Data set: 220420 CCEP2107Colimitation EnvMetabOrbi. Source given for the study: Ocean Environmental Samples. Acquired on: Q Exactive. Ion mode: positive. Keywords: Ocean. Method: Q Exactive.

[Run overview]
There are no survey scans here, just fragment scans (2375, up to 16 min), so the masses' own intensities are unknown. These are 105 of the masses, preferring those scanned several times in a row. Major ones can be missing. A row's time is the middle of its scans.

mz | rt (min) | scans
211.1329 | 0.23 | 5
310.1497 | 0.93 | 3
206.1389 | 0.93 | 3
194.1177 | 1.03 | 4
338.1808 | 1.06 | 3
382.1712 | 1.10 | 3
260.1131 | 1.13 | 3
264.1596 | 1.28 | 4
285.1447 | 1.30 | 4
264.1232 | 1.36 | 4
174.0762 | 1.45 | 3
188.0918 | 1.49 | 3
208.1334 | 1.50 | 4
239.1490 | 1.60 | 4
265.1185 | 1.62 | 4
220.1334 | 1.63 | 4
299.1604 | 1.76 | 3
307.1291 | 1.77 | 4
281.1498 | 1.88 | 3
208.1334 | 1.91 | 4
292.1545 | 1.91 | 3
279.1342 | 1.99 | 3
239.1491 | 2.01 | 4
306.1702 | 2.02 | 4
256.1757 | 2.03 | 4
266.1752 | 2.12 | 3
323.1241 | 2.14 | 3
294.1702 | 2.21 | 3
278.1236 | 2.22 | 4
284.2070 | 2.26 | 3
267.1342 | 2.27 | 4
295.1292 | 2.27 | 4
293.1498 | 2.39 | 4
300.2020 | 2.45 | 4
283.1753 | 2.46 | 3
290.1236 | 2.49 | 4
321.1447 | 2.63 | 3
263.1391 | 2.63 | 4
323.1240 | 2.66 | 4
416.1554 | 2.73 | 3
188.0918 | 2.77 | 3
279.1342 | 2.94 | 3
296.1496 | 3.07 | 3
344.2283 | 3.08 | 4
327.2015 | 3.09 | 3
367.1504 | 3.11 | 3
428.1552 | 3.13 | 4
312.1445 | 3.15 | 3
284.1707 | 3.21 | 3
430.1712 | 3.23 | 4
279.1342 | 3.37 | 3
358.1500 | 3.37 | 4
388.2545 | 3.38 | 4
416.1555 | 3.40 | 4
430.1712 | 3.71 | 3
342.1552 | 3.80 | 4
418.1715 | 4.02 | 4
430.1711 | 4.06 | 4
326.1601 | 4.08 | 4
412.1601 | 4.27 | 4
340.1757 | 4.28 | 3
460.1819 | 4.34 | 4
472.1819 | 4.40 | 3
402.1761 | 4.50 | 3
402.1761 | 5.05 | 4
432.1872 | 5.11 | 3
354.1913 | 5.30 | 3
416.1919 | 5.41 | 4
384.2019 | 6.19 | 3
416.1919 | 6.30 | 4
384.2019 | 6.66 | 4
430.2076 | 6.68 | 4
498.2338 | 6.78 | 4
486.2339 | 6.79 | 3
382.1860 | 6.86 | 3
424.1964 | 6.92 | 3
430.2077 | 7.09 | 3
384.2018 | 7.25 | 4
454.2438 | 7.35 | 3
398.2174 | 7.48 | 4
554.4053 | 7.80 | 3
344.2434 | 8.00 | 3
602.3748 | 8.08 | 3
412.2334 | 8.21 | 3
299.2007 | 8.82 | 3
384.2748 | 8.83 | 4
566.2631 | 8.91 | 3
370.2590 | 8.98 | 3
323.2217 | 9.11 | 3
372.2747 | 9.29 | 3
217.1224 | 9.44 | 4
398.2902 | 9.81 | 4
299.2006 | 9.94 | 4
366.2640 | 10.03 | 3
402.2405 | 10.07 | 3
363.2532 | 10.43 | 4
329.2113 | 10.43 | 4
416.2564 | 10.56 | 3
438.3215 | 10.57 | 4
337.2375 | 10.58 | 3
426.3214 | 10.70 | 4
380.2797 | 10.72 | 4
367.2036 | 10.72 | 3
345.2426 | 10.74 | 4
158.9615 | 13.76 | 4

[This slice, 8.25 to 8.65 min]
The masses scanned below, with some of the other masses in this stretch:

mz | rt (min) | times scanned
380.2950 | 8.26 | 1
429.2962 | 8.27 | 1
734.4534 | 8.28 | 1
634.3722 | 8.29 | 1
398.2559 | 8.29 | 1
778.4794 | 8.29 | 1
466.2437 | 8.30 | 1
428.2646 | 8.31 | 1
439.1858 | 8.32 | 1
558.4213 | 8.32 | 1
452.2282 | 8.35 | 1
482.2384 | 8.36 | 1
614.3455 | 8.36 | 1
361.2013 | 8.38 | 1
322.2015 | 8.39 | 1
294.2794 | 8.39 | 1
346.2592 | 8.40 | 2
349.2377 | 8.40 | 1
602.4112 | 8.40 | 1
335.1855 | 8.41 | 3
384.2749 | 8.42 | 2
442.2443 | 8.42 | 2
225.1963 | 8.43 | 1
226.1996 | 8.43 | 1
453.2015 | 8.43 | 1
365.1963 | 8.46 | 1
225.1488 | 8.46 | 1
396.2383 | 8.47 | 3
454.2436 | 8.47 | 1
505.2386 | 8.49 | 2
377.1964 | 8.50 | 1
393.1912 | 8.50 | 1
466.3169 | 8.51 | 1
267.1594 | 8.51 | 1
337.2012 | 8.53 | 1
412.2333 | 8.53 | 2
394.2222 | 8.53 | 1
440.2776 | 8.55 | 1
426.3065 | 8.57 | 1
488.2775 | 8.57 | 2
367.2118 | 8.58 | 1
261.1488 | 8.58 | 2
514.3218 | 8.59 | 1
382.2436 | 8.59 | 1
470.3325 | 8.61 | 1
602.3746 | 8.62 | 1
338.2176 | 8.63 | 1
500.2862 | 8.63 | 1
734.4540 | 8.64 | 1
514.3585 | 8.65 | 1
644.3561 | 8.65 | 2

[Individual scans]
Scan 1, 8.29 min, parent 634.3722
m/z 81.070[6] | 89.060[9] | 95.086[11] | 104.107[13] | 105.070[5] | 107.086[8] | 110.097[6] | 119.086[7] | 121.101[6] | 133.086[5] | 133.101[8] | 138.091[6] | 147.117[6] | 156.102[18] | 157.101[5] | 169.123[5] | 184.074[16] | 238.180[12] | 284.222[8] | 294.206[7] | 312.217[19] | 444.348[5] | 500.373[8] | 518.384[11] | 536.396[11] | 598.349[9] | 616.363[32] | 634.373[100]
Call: Precursor loses H3PO4 to 536.396. Low-mass fragments fit 157.101 C12H13+, 156.102 C8H14NO2+, 147.117 C11H15+, 138.091 C8H12NO+, 133.101 C10H13+, 133.086 C6H13O3+, 121.101 C9H13+, 119.086 C9H11+, 110.097 C7H12N+, 107.086 C8H11+, 105.070 C8H9+, 104.107 C5H14NO+, 95.086 C7H11+, 89.060 C4H9O2+, 81.070 C6H9+. Possible markers: 133.086 (polyethylene glycol unit), 104.107 (choline), 89.060 (polyethylene glycol unit). Tentative formulas, best first: C33H57KNO8+, score 0.34. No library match.

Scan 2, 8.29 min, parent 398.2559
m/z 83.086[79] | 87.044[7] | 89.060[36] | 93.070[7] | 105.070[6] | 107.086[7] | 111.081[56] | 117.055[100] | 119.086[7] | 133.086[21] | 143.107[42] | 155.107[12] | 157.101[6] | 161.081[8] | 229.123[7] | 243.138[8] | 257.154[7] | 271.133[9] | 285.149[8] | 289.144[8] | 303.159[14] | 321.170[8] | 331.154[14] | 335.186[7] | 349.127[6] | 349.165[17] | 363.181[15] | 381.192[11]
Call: Low-mass fragments fit 161.081 C7H13O4+, 157.101 C12H13+, 155.107 C9H15O2+, 143.107 C8H15O2+, 133.086 C6H13O3+, 119.086 C9H11+, 117.055 C5H9O3+, 111.081 C7H11O+, 107.086 C8H11+, 105.070 C8H9+, 93.070 C7H9+, 89.060 C4H9O2+, 87.044 C4H7O2+, 83.086 C6H11+. Possible markers: 133.086 (polyethylene glycol unit), 89.060 (polyethylene glycol unit). No confident formula. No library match.

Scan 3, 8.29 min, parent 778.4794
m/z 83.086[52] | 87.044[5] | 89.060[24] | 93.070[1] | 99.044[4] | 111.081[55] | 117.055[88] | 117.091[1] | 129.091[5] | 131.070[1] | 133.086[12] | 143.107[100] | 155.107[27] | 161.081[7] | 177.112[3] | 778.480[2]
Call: Low-mass fragments fit 161.081 C7H13O4+, 155.107 C9H15O2+, 143.107 C8H15O2+, 133.086 C6H13O3+, 117.055 C5H9O3+, 111.081 C7H11O+, 89.060 C4H9O2+, 83.086 C6H11+. Possible markers: 89.060 (polyethylene glycol unit). No confident formula. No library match.

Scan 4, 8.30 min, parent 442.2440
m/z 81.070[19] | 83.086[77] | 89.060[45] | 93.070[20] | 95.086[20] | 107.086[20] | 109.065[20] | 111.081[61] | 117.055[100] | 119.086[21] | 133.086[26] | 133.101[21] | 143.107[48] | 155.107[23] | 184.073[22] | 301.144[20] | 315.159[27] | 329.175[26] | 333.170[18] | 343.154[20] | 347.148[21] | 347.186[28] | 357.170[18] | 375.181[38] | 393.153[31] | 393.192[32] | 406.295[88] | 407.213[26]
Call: Best ion formula, uncertain: C22H36NO8+. Estimated probability 0.53.
Annotated peaks: 393.192 = C21H29O7+ | 375.181 = C21H27O6+ | 357.170 = C21H25O5+ | 347.186 = C20H27O5+ | 343.154 = C20H23O5+ | 333.170 = C19H25O5+ | 329.175 = C20H25O4+ | 315.159 = C19H23O4+ | 155.107 = C9H15O2+ | 143.107 = C8H15O2+ | 133.101 = C10H13+ | 133.086 = C6H13O3+ | 119.086 = C9H11+ | 117.055 = C5H9O3+ | 111.081 = C7H11O+ | 109.065 = C7H9O+ | 107.086 = C8H11+ | 95.086 = C7H11+ | 93.070 = C7H9+ | 89.060 = C4H9O2+ | 83.086 = C6H11+ | 81.070 = C6H9+

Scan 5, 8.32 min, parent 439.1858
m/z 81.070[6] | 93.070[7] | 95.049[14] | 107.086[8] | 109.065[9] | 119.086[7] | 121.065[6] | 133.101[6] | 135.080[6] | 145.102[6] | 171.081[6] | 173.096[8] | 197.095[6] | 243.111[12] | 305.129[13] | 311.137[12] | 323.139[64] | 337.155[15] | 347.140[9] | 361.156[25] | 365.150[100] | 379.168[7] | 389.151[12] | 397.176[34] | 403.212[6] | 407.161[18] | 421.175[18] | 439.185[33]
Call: Likely formula C24H26N2O6 ([M+H]+, ion C24H27N2O6+). Estimated probability 0.89.
Annotated peaks: 439.185 = C24H27N2O6+ (precursor) | 421.175 = C24H25N2O5+ (H2O lost) | 407.161 = C23H23N2O5+ (CH4O lost) | 397.176 = C22H25N2O5+ (C2H2O lost) | 365.150 = C21H21N2O4+ (C3H6O2 lost) | 361.156 = C22H21N2O3+ (C2H6O3 lost) | 347.140 = C21H19N2O3+ (C3H8O3 lost) | 337.155 = C20H21N2O3+ (C4H6O3 lost) | 323.139 = C19H19N2O3+ (C5H8O3 lost) | 311.137 = C15H21NO6+• | 305.129 = C19H17N2O2+ (C5H10O4 lost) | 197.095 = C14H13O+ | 173.096 = C12H13O+ | 171.081 = C12H11O+ | 145.102 = C11H13+ | 135.080 = C9H11O+ | 133.101 = C10H13+ | 121.065 = C8H9O+ | 119.086 = C9H11+ | 109.065 = C7H9O+ | 107.086 = C8H11+ | 95.049 = C6H7O+ | 93.070 = C7H9+ | 81.070 = C6H9+

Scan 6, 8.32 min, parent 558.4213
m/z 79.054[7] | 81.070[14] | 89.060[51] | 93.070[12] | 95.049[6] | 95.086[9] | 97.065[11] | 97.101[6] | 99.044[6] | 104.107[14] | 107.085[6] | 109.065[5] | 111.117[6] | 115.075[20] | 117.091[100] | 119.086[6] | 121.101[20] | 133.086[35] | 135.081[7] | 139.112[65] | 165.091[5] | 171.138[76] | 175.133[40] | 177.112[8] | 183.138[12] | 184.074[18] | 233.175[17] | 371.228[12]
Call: Likely formula C27H56O10 ([M+NH4]+, ion C27H60NO10+). Estimated probability 0.87. Class: Organooxygen compounds.
Annotated peaks: 371.228 = C16H35O9+ (C11H25NO lost) | 233.175 = C12H25O4+ | 183.138 = C11H19O2+ | 177.112 = C8H17O4+ | 175.133 = C9H19O3+ | 171.138 = C10H19O2+ | 165.091 = C10H13O2+ | 139.112 = C9H15O+ | 135.081 = C9H11O+ | 133.086 = C6H13O3+ | 121.101 = C9H13+ | 119.086 = C9H11+ | 117.091 = C6H13O2+ | 115.075 = C6H11O2+ | 111.117 = C8H15+ | 109.065 = C7H9O+ | 107.085 = C8H11+ | 99.044 = C5H7O2+ | 97.101 = C7H13+ | 97.065 = C6H9O+ | 95.086 = C7H11+ | 95.049 = C6H7O+ | 93.070 = C7H9+ | 89.060 = C4H9O2+ | 81.070 = C6H9+ | 79.054 = C6H7+

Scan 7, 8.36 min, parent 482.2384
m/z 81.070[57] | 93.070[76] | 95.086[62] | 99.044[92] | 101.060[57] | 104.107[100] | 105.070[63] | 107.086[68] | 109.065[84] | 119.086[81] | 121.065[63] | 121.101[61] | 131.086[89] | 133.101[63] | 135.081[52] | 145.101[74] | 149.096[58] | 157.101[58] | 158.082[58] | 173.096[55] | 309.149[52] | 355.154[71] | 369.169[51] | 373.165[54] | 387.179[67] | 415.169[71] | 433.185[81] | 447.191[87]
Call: Ion formula C24H36NO9+; adduct and structure open. A better scan would help confirm this. Estimated probability 0.97.
Annotated peaks: 433.185 = C23H29O8+ | 373.165 = C21H25O6+ | 355.154 = C21H23O5+ | 173.096 = C12H13O+ | 158.082 = C7H12NO3+ | 157.101 = C12H13+ | 149.096 = C10H13O+ | 145.101 = C11H13+ | 135.081 = C9H11O+ | 133.101 = C10H13+ | 131.086 = C10H11+ | 121.101 = C9H13+ | 121.065 = C8H9O+ | 119.086 = C9H11+ | 109.065 = C7H9O+ | 107.086 = C8H11+ | 105.070 = C8H9+ | 101.060 = C5H9O2+ | 99.044 = C5H7O2+ | 95.086 = C7H11+ | 93.070 = C7H9+ | 81.070 = C6H9+

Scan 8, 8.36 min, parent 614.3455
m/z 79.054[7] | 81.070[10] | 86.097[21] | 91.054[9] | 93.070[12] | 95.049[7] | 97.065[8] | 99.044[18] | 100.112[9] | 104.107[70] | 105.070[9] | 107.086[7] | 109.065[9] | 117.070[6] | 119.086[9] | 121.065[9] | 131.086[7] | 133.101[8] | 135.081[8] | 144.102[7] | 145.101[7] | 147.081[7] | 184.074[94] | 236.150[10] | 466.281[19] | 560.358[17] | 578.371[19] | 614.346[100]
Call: Tentative formulas, best first: C31H53NO9P+, score 0.70. The first would be C31H52NO9P as [M+H]+. Under C31H53NO9P+: assigned product ions: 236.150 C10H22NO5+, 184.074 C5H15NO4P+, 147.081 C10H11O+, 145.101 C11H13+, 144.102 C7H14NO2+, 135.081 C9H11O+, 133.101 C10H13+, 131.086 C10H11+, 121.065 C8H9O+, 119.086 C9H11+, 117.070 C9H9+, 109.065 C7H9O+, 107.086 C8H11+, 105.070 C8H9+, 104.107 C5H14NO+, 100.112 C6H14N+, 99.044 C5H7O2+, 97.065 C6H9O+, 95.049 C6H7O+, 93.070 C7H9+, 91.054 C7H7+, 86.097 C5H12N+, 81.070 C6H9+, 79.054 C6H7+. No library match.

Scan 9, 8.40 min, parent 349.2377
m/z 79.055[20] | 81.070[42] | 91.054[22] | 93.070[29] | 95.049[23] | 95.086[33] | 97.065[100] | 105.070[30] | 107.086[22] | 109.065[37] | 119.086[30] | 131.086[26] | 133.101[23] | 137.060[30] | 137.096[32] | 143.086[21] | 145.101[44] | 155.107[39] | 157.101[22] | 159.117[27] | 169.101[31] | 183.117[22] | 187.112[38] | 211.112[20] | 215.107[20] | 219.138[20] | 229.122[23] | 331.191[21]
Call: Likely formula C21H32O4 ([M+H]+, ion C21H33O4+). Estimated probability 0.83.
Annotated peaks: 219.138 = C14H19O2+ (C7H14O2 lost) | 187.112 = C13H15O+ (C8H18O3 lost) | 183.117 = C14H15+ | 169.101 = C13H13+ | 159.117 = C12H15+ (C9H18O4 lost) | 157.101 = C12H13+ (C9H20O4 lost) | 155.107 = C9H15O2+ (C12H18O2 lost) | 145.101 = C11H13+ | 143.086 = C11H11+ | 137.096 = C9H13O+ | 137.060 = C8H9O2+ | 133.101 = C10H13+ | 131.086 = C10H11+ | 119.086 = C9H11+ | 109.065 = C7H9O+ | 107.086 = C8H11+ | 105.070 = C8H9+ | 97.065 = C6H9O+ | 95.086 = C7H11+ | 95.049 = C6H7O+ | 93.070 = C7H9+ | 91.054 = C7H7+ | 81.070 = C6H9+ | 79.055 = C6H7+

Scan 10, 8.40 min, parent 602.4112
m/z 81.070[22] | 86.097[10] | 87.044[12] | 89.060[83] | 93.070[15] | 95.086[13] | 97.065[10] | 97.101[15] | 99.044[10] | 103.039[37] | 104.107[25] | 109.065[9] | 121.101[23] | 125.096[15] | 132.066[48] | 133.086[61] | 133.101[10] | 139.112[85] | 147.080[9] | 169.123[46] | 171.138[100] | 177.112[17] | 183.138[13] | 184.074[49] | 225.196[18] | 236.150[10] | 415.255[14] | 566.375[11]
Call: Low-mass fragments fit 171.138 C10H19O2+, 169.123 C10H17O2+, 139.112 C9H15O+, 133.101 C10H13+, 133.086 C6H13O3+, 132.066 C5H10NO3+, 125.096 C8H13O+, 121.101 C9H13+, 109.065 C7H9O+, 104.107 C5H14NO+, 103.039 C4H7O3+, 99.044 C5H7O2+, 97.101 C7H13+, 97.065 C6H9O+, 95.086 C7H11+, 93.070 C7H9+, 89.060 C4H9O2+, 87.044 C4H7O2+, 86.097 C5H12N+, 81.070 C6H9+. Possible markers: 133.086 (polyethylene glycol unit), 104.107 (choline), 89.060 (polyethylene glycol unit). Tentative formulas, best first: C28H60NO12+, score 0.42. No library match.

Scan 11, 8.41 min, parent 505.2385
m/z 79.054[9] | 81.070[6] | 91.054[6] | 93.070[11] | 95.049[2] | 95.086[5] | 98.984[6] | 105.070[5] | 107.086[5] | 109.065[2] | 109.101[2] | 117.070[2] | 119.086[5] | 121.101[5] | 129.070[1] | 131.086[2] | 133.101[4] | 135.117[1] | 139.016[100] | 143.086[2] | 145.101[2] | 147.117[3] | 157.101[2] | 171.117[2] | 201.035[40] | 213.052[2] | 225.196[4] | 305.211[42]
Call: Low-mass fragments fit 105.070 C8H9+, 95.086 C7H11+, 93.070 C7H9+, 91.054 C7H7+, 81.070 C6H9+, 79.054 C6H7+. No confident formula. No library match.

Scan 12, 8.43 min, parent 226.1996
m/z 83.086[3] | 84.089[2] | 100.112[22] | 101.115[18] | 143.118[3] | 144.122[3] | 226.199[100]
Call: Best structure, with high confidence: Dicyclohexylurea, O=C(NC1CCCCC1)NC1CCCCC1 (C13H24N2O, [M+H]+). Estimated probability 0.91. Class: Organic carbonic acids and derivatives. The selected precursor is its M+1 isotope peak.

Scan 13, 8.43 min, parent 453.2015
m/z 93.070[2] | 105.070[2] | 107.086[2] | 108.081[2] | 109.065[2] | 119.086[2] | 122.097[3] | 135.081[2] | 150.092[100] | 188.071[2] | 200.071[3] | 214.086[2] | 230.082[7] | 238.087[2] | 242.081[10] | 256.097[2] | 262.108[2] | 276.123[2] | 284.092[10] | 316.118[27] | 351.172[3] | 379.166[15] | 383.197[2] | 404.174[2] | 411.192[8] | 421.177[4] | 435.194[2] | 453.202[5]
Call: Likely formula C25H28N2O6 ([M+H]+, ion C25H29N2O6+). Estimated probability 0.71.
Annotated peaks: 453.202 = C25H29N2O6+ (precursor) | 421.177 = C24H25N2O5+ (CH4O lost) | 411.192 = C23H27N2O5+ (C2H2O lost) | 379.166 = C22H23N2O4+ (C3H6O2 lost) | 316.118 = C17H18NO5+ (C8H11NO lost) | 284.092 = C16H14NO4+ (C9H15NO2 lost) | 242.081 = C14H12NO3+ | 230.082 = C13H12NO3+ | 150.092 = C9H12NO+

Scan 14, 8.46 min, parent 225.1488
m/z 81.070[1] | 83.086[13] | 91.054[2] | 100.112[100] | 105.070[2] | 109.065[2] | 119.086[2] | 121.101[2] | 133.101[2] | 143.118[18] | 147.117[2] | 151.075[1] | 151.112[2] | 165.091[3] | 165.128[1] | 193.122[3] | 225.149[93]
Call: Ion formula C13H21O3+; adduct and structure open. A better scan would help confirm this.

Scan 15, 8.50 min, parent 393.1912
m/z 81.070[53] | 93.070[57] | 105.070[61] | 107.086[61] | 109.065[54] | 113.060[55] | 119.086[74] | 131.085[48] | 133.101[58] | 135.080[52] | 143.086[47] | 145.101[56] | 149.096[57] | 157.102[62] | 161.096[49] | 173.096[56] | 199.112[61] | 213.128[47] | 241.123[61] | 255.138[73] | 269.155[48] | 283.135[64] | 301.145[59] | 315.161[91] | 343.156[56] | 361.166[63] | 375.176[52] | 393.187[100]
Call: Ion formula C21H29O7+; adduct and structure open. Estimated probability 0.91.
Annotated peaks: 393.187 = C21H29O7+ (precursor) | 361.166 = C20H25O6+ (CH4O lost) | 255.138 = C17H19O2+ (C4H10O5 lost) | 241.123 = C16H17O2+ (C5H12O5 lost) | 213.128 = C15H17O+ (C6H12O6 lost) | 199.112 = C14H15O+ (C7H14O6 lost) | 173.096 = C12H13O+ | 161.096 = C11H13O+ | 157.102 = C12H13+ | 149.096 = C10H13O+ | 145.101 = C11H13+ | 143.086 = C11H11+ | 135.080 = C9H11O+ | 133.101 = C10H13+ | 131.085 = C10H11+ | 119.086 = C9H11+ | 113.060 = C6H9O2+ | 109.065 = C7H9O+ | 107.086 = C8H11+ | 105.070 = C8H9+ | 93.070 = C7H9+ | 81.070 = C6H9+

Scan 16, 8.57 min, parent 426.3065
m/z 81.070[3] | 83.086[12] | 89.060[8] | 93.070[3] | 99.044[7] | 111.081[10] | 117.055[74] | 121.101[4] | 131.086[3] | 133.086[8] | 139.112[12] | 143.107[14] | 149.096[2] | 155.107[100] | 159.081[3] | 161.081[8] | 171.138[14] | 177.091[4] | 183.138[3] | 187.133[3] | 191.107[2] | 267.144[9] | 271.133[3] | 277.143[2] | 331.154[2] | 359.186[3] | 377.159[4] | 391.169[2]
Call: Likely formula C20H40O8 ([M+NH4]+, ion C20H44NO8+). Estimated probability 0.89.
Annotated peaks: 267.144 = C11H23O7+ (C9H21NO lost) | 177.091 = C11H13O2+ | 171.138 = C10H19O2+ | 161.081 = C7H13O4+ | 155.107 = C9H15O2+ | 143.107 = C8H15O2+ | 139.112 = C9H15O+ | 133.086 = C6H13O3+ | 117.055 = C5H9O3+ | 111.081 = C7H11O+ | 99.044 = C5H7O2+ | 89.060 = C4H9O2+ | 83.086 = C6H11+

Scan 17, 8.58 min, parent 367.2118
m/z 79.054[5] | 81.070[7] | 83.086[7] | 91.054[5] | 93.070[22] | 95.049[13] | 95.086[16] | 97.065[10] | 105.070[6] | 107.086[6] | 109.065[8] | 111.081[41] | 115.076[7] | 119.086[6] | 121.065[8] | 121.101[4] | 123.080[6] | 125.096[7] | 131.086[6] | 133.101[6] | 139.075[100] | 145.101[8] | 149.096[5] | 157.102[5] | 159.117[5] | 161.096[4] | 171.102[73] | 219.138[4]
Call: Likely formula C20H30O6 ([M+H]+, ion C20H31O6+). Estimated probability 0.87.
Annotated peaks: 171.102 = C9H15O3+ (C11H16O3 lost) | 161.096 = C11H13O+ | 159.117 = C12H15+ | 157.102 = C12H13+ | 149.096 = C10H13O+ | 145.101 = C11H13+ | 139.075 = C8H11O2+ | 133.101 = C10H13+ | 131.086 = C10H11+ | 125.096 = C8H13O+ | 123.080 = C8H11O+ | 121.101 = C9H13+ | 121.065 = C8H9O+ | 119.086 = C9H11+ | 115.076 = C6H11O2+ | 111.081 = C7H11O+ | 109.065 = C7H9O+ | 107.086 = C8H11+ | 105.070 = C8H9+ | 97.065 = C6H9O+ | 95.086 = C7H11+ | 95.049 = C6H7O+ | 93.070 = C7H9+ | 91.054 = C7H7+ | 83.086 = C6H11+ | 81.070 = C6H9+ | 79.054 = C6H7+

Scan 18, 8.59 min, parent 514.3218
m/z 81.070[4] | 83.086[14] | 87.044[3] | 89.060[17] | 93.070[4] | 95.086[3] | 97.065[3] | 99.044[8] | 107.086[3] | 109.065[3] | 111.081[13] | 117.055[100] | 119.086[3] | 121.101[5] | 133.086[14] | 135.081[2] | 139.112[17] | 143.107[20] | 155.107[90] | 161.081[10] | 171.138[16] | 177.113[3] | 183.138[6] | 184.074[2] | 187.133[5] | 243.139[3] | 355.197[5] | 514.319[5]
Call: Likely formula C23H44O11 ([M+NH4]+, ion C23H48NO11+). Estimated probability 0.91. Class: Carboxylic acids and derivatives.
Annotated peaks: 514.319 = C23H48NO11+ (precursor) | 355.197 = C15H31O9+ (C8H17NO2 lost) | 187.133 = C10H19O3+ | 183.138 = C11H19O2+ | 171.138 = C10H19O2+ | 161.081 = C7H13O4+ | 155.107 = C9H15O2+ | 143.107 = C8H15O2+ | 139.112 = C9H15O+ | 133.086 = C6H13O3+ | 121.101 = C9H13+ | 117.055 = C5H9O3+ | 111.081 = C7H11O+ | 99.044 = C5H7O2+ | 89.060 = C4H9O2+ | 83.086 = C6H11+ | 81.070 = C6H9+

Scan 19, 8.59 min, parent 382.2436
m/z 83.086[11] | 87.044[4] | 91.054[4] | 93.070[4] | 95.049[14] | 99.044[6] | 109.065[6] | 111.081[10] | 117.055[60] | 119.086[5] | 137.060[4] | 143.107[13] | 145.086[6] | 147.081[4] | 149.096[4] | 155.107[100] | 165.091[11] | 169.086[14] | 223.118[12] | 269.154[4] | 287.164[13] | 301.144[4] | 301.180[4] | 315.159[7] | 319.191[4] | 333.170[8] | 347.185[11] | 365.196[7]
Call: Likely formula C17H32O8 ([M+NH4]+, ion C17H36NO8+). Estimated probability 0.87.
Annotated peaks: 223.118 = C9H19O6+ (C8H17NO2 lost) | 169.086 = C9H13O3+ | 165.091 = C10H13O2+ | 155.107 = C9H15O2+ | 145.086 = C7H13O3+ | 143.107 = C8H15O2+ | 137.060 = C8H9O2+ | 119.086 = C9H11+ | 117.055 = C5H9O3+ | 111.081 = C7H11O+ | 109.065 = C7H9O+ | 99.044 = C5H7O2+ | 95.049 = C6H7O+ | 91.054 = C7H7+ | 83.086 = C6H11+

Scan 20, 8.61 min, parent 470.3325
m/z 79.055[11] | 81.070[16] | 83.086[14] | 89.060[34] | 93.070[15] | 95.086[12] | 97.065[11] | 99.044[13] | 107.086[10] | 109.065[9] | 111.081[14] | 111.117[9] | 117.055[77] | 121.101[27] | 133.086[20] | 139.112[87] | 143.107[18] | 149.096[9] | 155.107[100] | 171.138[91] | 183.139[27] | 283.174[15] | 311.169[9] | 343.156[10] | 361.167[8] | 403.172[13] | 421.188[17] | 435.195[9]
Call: Likely formula C22H44O9 ([M+NH4]+, ion C22H48NO9+). Estimated probability 0.97.
Annotated peaks: 311.169 = C13H27O8+ (C9H21NO lost) | 183.139 = C11H19O2+ | 171.138 = C10H19O2+ | 155.107 = C9H15O2+ | 149.096 = C10H13O+ | 143.107 = C8H15O2+ | 139.112 = C9H15O+ | 133.086 = C6H13O3+ | 121.101 = C9H13+ | 117.055 = C5H9O3+ | 111.117 = C8H15+ | 111.081 = C7H11O+ | 109.065 = C7H9O+ | 107.086 = C8H11+ | 99.044 = C5H7O2+ | 97.065 = C6H9O+ | 95.086 = C7H11+ | 93.070 = C7H9+ | 89.060 = C4H9O2+ | 83.086 = C6H11+ | 81.070 = C6H9+ | 79.055 = C6H7+

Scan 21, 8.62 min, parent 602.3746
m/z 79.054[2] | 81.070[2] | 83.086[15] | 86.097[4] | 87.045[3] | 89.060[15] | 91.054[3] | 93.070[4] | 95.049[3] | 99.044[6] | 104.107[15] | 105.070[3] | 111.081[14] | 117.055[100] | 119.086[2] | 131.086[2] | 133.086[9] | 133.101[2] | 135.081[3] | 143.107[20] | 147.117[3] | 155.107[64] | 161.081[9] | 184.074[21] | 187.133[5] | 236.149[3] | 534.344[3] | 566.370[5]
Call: Likely formula C27H52O13 ([M+NH4]+, ion C27H56NO13+). Estimated probability 0.96. Class: Carboxylic acids and derivatives.
Annotated peaks: 187.133 = C10H19O3+ | 161.081 = C7H13O4+ | 155.107 = C9H15O2+ | 143.107 = C8H15O2+ | 133.086 = C6H13O3+ | 117.055 = C5H9O3+ | 111.081 = C7H11O+ | 99.044 = C5H7O2+ | 89.060 = C4H9O2+ | 83.086 = C6H11+

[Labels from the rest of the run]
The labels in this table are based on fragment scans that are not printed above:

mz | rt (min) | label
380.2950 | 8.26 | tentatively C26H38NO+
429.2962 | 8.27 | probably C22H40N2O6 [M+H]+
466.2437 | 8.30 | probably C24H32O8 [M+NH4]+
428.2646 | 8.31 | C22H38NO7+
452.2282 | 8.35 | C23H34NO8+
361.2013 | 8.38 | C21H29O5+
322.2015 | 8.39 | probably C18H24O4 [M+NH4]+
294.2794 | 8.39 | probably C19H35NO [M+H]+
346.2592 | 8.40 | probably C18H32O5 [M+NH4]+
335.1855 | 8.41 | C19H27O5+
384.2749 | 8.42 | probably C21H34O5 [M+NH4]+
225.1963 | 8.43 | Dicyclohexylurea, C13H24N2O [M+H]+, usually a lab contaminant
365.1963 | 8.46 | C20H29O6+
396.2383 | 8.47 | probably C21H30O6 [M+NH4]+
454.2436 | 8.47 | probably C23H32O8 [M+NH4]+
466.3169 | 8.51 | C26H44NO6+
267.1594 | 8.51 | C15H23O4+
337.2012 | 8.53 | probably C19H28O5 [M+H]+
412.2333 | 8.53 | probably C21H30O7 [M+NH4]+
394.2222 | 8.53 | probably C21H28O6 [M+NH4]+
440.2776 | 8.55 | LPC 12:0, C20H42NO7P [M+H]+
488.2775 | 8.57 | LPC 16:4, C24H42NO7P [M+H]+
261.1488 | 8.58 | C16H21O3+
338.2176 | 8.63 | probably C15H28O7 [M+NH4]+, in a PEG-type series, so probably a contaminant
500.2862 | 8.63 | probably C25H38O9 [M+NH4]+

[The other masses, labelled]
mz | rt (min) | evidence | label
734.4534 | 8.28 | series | probably an ethoxylated polymer, one of a series 44.026 Da apart in neutral mass
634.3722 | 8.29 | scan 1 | not assigned
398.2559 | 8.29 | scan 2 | not assigned
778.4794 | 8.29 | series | probably an ethoxylated polymer, one of a series 44.026 Da apart in neutral mass
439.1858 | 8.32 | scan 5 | probably C24H26N2O6 [M+H]+
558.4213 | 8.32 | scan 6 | probably C27H56O10 [M+NH4]+
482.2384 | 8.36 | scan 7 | probably C24H36NO9+
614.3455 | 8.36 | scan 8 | not assigned
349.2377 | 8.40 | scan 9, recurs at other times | probably C21H32O4 [M+H]+ (perhaps background, or a peak's tail)
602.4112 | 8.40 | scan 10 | not assigned
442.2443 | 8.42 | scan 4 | tentatively C22H36NO8+
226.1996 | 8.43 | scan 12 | perhaps an isotope peak of C13H25N2O+
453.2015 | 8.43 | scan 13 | probably C25H28N2O6 [M+H]+
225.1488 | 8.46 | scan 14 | probably C13H21O3+
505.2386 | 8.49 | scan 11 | not assigned
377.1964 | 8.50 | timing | probably [M+H-H2O]+ of the molecule that gives 412.2333 (C21H30O7)
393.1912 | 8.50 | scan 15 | C21H29O7+
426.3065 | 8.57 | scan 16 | probably C20H40O8 [M+NH4]+, in a PEG-type series, so probably a contaminant
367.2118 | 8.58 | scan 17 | probably C20H30O6 [M+H]+
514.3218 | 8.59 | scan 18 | probably C23H44O11 [M+NH4]+, in a PEG-type series, so probably a contaminant
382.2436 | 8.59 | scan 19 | probably C17H32O8 [M+NH4]+, in a PEG-type series, so probably a contaminant
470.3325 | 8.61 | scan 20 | probably C22H44O9 [M+NH4]+, in a PEG-type series, so probably a contaminant
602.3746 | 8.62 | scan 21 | probably C27H52O13 [M+NH4]+, in a PEG-type series, so probably a contaminant
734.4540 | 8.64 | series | probably an ethoxylated polymer, one of a series 44.026 Da apart in neutral mass
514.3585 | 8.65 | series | probably an ethoxylated polymer, one of a series 44.026 Da apart in neutral mass
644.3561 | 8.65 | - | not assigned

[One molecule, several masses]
- At 8.53 min, 2 masses probably come from one molecule, C21H30O7: 412.2333 [M+NH4]+ and 377.1964 [M+H-H2O]+.